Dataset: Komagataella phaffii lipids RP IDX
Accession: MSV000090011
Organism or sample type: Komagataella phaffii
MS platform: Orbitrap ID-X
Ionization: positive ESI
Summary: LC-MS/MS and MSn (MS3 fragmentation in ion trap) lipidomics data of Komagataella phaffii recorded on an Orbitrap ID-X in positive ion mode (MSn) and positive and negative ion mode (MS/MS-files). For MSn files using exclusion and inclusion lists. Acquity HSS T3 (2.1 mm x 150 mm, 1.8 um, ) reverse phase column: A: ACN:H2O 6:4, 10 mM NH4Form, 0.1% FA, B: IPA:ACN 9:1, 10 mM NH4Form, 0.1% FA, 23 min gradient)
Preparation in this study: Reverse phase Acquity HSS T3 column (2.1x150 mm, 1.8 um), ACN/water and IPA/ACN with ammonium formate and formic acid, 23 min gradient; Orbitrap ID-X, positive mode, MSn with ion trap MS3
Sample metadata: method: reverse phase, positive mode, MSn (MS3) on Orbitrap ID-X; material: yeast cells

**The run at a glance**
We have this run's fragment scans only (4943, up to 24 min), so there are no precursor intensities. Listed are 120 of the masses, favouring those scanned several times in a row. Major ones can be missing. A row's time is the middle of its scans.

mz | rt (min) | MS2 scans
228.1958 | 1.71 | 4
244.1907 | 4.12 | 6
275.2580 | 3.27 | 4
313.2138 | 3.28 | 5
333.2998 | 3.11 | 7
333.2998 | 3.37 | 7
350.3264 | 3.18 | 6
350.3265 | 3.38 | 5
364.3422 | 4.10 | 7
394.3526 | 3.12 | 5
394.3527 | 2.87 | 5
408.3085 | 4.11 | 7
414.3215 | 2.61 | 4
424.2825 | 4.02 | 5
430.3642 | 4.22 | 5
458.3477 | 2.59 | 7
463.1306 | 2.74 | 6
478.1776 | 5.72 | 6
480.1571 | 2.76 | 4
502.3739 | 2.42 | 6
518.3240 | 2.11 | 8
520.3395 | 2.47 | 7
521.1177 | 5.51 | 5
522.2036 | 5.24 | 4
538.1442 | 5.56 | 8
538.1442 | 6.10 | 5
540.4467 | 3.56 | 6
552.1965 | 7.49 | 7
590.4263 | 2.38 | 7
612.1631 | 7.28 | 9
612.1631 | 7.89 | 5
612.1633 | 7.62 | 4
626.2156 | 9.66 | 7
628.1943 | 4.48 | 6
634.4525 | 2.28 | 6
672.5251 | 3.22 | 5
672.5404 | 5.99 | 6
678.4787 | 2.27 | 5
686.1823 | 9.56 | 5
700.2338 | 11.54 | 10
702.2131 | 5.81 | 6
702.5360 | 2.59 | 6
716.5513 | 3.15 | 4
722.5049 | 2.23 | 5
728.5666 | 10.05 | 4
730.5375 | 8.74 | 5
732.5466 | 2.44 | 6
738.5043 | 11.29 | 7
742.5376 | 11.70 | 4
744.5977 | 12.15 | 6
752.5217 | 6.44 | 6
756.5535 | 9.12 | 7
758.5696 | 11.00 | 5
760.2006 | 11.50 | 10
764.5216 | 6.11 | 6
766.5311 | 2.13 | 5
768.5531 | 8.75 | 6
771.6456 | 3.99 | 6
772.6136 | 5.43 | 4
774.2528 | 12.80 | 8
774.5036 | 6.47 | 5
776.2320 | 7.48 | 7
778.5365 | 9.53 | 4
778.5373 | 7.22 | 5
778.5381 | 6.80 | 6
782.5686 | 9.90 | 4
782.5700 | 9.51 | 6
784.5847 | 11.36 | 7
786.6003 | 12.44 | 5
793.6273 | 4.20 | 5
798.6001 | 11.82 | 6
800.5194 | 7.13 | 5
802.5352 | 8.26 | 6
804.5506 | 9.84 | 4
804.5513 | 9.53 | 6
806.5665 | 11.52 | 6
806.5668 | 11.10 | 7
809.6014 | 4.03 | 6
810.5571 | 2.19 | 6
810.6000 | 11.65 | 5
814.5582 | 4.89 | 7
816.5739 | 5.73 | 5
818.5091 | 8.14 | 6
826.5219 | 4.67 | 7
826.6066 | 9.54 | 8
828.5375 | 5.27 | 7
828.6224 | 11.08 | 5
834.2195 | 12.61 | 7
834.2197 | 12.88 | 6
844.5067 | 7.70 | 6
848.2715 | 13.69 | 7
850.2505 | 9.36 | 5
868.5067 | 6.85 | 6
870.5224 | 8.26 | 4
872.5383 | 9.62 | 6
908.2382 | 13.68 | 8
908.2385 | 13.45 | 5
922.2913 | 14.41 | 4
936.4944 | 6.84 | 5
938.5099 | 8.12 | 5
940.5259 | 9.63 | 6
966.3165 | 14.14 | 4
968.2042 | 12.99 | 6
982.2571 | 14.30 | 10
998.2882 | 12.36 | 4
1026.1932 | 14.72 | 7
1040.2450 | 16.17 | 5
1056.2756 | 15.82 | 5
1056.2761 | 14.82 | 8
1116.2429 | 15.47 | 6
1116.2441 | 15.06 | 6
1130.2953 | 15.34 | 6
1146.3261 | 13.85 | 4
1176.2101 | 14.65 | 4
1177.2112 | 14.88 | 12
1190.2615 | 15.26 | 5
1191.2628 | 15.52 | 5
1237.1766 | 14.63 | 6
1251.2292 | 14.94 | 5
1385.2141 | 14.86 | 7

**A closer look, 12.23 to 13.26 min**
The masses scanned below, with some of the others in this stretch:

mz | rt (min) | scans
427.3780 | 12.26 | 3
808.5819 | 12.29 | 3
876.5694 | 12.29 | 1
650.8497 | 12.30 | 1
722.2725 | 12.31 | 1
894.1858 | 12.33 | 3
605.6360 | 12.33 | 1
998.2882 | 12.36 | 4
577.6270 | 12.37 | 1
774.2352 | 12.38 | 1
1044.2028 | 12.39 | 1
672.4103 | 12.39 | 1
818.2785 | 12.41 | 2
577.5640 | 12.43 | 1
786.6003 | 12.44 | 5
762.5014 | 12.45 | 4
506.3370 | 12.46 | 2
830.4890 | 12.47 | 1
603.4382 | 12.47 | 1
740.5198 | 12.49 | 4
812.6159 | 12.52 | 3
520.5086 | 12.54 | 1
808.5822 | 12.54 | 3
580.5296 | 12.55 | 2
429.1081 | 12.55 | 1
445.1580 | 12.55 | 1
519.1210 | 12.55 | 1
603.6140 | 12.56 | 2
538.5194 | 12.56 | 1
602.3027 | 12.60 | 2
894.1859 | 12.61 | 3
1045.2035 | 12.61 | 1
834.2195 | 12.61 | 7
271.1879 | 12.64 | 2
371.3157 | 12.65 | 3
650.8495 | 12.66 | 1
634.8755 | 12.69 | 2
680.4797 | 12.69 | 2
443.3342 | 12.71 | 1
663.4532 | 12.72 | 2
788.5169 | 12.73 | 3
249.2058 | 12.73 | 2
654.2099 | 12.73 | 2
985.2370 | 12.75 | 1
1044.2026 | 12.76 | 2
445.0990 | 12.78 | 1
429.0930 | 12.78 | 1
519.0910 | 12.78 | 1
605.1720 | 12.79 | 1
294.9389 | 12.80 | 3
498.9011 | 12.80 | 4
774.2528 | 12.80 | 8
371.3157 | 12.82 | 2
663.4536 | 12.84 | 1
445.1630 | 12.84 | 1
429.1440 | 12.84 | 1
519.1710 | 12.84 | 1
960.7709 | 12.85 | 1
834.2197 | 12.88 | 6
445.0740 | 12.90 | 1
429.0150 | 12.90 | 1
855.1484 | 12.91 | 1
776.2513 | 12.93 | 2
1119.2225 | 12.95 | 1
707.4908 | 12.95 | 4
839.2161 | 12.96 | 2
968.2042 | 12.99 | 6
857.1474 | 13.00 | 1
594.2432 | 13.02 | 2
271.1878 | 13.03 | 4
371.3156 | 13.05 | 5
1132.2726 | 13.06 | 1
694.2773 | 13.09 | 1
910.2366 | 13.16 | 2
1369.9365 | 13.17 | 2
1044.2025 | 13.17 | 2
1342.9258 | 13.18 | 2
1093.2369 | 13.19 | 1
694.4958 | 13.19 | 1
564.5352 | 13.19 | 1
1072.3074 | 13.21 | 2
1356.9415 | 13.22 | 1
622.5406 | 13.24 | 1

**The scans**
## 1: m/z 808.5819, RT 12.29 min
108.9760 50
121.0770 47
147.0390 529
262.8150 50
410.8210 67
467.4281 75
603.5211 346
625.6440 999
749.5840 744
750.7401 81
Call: Ion formula probably C44H84NNaO8P+. Another ion of the same compound would help confirm this.

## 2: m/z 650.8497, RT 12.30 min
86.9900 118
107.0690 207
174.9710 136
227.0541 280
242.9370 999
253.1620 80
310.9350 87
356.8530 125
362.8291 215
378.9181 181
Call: Likely inorganic or metal-containing ion. Estimated probability 0.65.

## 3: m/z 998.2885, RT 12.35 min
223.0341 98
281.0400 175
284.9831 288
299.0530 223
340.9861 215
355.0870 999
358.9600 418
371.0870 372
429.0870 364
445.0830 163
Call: Likely siloxane background ion. A better scan would help confirm this. Estimated probability 0.93.

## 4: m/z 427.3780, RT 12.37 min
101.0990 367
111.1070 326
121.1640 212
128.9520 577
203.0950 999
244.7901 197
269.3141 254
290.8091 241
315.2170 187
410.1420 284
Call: Ion formula probably C26H51O4+. A better scan would help confirm this.

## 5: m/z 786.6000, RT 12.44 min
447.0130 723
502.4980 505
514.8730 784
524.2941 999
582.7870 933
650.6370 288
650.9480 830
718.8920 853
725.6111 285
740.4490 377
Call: Ion formula probably C44H85NO8P+. Some main peaks are unassigned, so the spectrum may be mixed.

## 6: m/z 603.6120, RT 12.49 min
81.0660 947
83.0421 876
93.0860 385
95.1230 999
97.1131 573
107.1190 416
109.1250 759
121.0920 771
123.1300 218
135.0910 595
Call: Low-mass fragments fit 135.0910 C8H11N2+.

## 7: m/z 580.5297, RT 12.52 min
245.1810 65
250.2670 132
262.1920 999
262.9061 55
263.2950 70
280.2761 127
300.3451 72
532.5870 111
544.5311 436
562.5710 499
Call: Ion formula probably C36H70NO4+.

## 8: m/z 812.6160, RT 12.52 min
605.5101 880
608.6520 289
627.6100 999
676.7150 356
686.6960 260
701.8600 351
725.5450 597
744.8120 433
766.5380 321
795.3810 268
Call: Ion formula probably C46H87NO8P+.

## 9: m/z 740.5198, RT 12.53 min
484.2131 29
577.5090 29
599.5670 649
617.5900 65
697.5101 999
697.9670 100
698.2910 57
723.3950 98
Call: Ion formula probably C39H76NNaO8P+. A better scan would help confirm this.

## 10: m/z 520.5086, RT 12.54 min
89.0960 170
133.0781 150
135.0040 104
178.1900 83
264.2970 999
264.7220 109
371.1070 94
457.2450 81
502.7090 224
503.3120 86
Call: Ion formula probably C34H66NO2+. Another ion of the same compound would help confirm this. Some main peaks are unassigned, so the spectrum may be mixed.

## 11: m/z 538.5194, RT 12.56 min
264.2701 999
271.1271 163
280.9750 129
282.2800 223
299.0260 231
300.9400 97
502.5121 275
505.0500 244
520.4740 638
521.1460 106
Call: Ion formula probably C34H68NO3+. Some main peaks are unassigned, so the spectrum may be mixed.

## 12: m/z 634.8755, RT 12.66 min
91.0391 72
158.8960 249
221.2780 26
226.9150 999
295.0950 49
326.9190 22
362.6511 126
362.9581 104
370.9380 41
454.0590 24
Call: Likely salt cluster ion. Estimated probability 0.65.

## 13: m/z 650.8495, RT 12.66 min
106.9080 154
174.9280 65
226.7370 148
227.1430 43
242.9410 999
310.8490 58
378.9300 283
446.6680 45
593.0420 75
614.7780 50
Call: Likely inorganic or metal-containing ion. Estimated probability 0.65.

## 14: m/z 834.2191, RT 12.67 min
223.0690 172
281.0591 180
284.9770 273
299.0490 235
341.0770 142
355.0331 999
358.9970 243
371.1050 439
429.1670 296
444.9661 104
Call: Likely siloxane background ion. A better scan would help confirm this. Estimated probability 0.93.

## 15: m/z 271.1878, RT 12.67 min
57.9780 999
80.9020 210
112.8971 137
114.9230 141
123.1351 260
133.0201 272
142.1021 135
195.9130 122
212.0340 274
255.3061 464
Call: The ion is C13H28NaO4+. Another ion of the same compound would help confirm this. Some main peaks are unassigned, so the spectrum may be mixed.

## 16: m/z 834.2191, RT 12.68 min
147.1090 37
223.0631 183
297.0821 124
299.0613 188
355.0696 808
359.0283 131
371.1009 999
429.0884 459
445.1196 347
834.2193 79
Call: Likely siloxane background ion. A better scan would help confirm this. Estimated probability 0.93.

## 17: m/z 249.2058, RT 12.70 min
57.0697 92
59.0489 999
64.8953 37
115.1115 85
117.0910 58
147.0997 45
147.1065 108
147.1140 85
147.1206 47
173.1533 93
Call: Ion formula probably C13H29O4+. The call may need more than this one scan. Estimated probability 0.54.
Assigned peaks:
  173.1533 = C10H21O2+ (loss of C3H8O2)
  117.0910 = C6H13O2+
  115.1115 = C7H15O+
  59.0489 = C3H7O+
  57.0697 = C4H9+

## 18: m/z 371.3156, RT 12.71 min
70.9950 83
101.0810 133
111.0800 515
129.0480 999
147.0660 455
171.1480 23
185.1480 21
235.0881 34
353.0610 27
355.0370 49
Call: Low-mass fragments fit 147.0660 C7H7N4+, 111.0800 C7H11O+.

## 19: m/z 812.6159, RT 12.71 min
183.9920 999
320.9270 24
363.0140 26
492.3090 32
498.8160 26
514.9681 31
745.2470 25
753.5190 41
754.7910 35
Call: Ion formula probably C46H87NO8P+. Estimated probability 0.74.
Assigned peaks:
  183.9920 = C7H5O4P+•

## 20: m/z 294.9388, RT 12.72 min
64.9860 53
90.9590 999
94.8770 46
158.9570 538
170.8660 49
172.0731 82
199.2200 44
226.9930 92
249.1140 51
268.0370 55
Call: Likely salt cluster ion. Estimated probability 0.65.

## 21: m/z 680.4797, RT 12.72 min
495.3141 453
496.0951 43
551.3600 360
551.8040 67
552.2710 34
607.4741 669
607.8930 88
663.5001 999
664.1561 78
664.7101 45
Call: Ion formula probably C42H67NO4P+. Another ion of the same compound would help confirm this. Some main peaks are unassigned, so the spectrum may be mixed.

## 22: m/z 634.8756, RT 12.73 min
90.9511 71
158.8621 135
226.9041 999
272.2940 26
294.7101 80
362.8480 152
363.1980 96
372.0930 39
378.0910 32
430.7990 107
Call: Likely salt cluster ion. Estimated probability 0.65.

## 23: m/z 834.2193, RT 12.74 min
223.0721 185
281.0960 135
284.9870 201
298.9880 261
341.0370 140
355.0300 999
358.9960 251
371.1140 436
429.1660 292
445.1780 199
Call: Likely siloxane background ion. A better scan would help confirm this. Estimated probability 0.93.

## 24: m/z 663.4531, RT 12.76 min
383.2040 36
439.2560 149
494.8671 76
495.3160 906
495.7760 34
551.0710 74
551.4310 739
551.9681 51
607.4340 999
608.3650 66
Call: The ion is C42H64O4P+. A better scan would help confirm this. Some main peaks are unassigned, so the spectrum may be mixed.

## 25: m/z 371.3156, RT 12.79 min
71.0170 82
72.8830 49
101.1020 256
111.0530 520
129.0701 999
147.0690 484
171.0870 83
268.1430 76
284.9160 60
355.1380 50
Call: Low-mass fragments fit 171.0870 C6H11N4O2+, 129.0701 C10H9+.

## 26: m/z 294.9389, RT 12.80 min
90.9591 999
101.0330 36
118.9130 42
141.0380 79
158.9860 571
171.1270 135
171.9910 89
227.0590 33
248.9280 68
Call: Likely salt cluster ion. Estimated probability 0.65.

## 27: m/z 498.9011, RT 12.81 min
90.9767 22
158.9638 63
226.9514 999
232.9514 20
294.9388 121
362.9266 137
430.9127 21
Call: Likely salt cluster ion. Estimated probability 0.80.

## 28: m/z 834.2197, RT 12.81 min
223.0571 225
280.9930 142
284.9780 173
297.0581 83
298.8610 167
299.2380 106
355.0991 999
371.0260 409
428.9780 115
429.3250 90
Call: Likely siloxane background ion. A better scan would help confirm this. Estimated probability 0.93.

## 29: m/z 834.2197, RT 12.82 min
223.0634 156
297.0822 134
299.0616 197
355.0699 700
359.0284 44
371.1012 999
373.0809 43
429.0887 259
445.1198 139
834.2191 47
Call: Likely siloxane background ion. Estimated probability 0.95.

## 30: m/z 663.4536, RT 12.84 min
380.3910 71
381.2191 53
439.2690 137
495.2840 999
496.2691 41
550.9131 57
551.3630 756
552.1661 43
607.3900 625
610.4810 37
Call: The ion is C42H64O4P+. A better scan would help confirm this. Estimated probability 0.97.
Assigned peaks:
  607.3900 = C38H56O4P+ (loss of C4H8)
  551.3630 = C35H52O3P+
  381.2191 = C21H34O4P+

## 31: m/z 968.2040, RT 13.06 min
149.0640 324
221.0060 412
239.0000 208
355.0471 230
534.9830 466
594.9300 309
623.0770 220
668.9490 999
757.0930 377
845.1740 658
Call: Likely siloxane background ion. A better scan would help confirm this. Estimated probability 0.93.

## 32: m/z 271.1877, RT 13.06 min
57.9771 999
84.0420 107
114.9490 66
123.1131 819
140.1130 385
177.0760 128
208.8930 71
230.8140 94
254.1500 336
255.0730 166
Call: The ion is C13H28NaO4+. Another ion of the same compound would help confirm this. Some main peaks are unassigned, so the spectrum may be mixed.

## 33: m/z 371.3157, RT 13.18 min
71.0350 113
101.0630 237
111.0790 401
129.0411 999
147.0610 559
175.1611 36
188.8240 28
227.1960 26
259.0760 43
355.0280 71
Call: The ion is C22H43O4+. A better scan would help confirm this. Some main peaks are unassigned, so the spectrum may be mixed.

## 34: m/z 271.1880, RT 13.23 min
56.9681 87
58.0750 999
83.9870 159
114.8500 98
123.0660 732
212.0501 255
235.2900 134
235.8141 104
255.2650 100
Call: The ion is C13H28NaO4+. Another ion of the same compound would help confirm this. Some main peaks are unassigned, so the spectrum may be mixed.

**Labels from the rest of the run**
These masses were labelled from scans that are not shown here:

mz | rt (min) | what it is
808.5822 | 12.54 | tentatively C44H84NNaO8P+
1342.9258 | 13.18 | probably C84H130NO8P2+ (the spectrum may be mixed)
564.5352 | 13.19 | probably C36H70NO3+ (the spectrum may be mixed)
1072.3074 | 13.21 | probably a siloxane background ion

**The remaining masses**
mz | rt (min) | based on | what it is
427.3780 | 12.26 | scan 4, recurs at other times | tentatively C26H51O4+ (perhaps background, or a peak's tail)
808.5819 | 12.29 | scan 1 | tentatively C44H84NNaO8P+
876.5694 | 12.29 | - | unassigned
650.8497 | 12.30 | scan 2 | probably an inorganic or metal-containing ion
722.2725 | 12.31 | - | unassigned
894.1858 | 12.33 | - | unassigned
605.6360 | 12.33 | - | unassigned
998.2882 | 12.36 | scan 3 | probably a siloxane background ion
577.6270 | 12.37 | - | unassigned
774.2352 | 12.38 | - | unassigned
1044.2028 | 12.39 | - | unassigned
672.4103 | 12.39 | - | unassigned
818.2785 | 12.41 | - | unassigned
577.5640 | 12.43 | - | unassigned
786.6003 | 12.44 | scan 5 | tentatively C44H85NO8P+ (the spectrum may be mixed)
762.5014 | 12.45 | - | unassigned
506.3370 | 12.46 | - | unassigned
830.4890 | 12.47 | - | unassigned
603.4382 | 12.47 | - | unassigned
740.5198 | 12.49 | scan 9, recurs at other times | tentatively C39H76NNaO8P+ (perhaps background, or a peak's tail)
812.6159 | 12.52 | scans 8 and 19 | tentatively C46H87NO8P+
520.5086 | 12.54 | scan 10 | tentatively C34H66NO2+ (the spectrum may be mixed)
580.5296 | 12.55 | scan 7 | tentatively C36H70NO4+
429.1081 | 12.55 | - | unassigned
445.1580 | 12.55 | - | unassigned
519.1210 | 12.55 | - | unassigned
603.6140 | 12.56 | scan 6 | unassigned
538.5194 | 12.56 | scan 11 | tentatively C34H68NO3+ (the spectrum may be mixed)
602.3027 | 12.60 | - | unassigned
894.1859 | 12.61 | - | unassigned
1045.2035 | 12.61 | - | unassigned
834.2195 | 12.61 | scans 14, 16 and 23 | probably a siloxane background ion
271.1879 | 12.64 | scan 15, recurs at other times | probably C13H28NaO4+ (the spectrum may be mixed) (perhaps background, or a peak's tail)
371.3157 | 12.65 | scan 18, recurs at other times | unassigned (perhaps background, or a peak's tail)
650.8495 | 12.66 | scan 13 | probably an inorganic or metal-containing ion
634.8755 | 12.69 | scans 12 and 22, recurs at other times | probably a salt cluster ion (perhaps background, or a peak's tail)
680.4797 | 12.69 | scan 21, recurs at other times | tentatively C42H67NO4P+ (the spectrum may be mixed) (perhaps background, or a peak's tail)
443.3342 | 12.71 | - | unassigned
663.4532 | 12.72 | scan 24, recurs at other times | probably C42H64O4P+ (the spectrum may be mixed) (perhaps background, or a peak's tail)
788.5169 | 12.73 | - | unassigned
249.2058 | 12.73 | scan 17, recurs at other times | tentatively C13H29O4+ (perhaps background, or a peak's tail)
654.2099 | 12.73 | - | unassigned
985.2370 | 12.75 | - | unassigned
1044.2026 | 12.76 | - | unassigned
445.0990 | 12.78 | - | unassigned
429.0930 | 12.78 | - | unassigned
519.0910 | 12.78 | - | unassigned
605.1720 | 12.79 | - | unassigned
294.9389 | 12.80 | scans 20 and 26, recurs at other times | probably a salt cluster ion (perhaps background, or a peak's tail)
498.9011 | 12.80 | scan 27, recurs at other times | probably a salt cluster ion (perhaps background, or a peak's tail)
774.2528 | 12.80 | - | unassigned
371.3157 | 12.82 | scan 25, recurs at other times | unassigned (perhaps background, or a peak's tail)
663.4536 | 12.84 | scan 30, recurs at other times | probably C42H64O4P+ (perhaps background, or a peak's tail)
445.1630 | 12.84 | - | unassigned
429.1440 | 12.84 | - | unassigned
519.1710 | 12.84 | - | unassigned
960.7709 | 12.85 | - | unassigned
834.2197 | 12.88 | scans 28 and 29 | probably a siloxane background ion
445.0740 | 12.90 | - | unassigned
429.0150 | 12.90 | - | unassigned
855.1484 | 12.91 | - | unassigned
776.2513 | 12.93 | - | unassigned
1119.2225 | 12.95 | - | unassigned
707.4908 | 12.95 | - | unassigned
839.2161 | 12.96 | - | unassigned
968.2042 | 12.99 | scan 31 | probably a siloxane background ion
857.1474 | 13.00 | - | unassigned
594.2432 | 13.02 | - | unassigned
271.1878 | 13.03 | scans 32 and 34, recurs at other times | probably C13H28NaO4+ (the spectrum may be mixed) (perhaps background, or a peak's tail)
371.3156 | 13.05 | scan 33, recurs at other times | probably C22H43O4+ (the spectrum may be mixed) (perhaps background, or a peak's tail)
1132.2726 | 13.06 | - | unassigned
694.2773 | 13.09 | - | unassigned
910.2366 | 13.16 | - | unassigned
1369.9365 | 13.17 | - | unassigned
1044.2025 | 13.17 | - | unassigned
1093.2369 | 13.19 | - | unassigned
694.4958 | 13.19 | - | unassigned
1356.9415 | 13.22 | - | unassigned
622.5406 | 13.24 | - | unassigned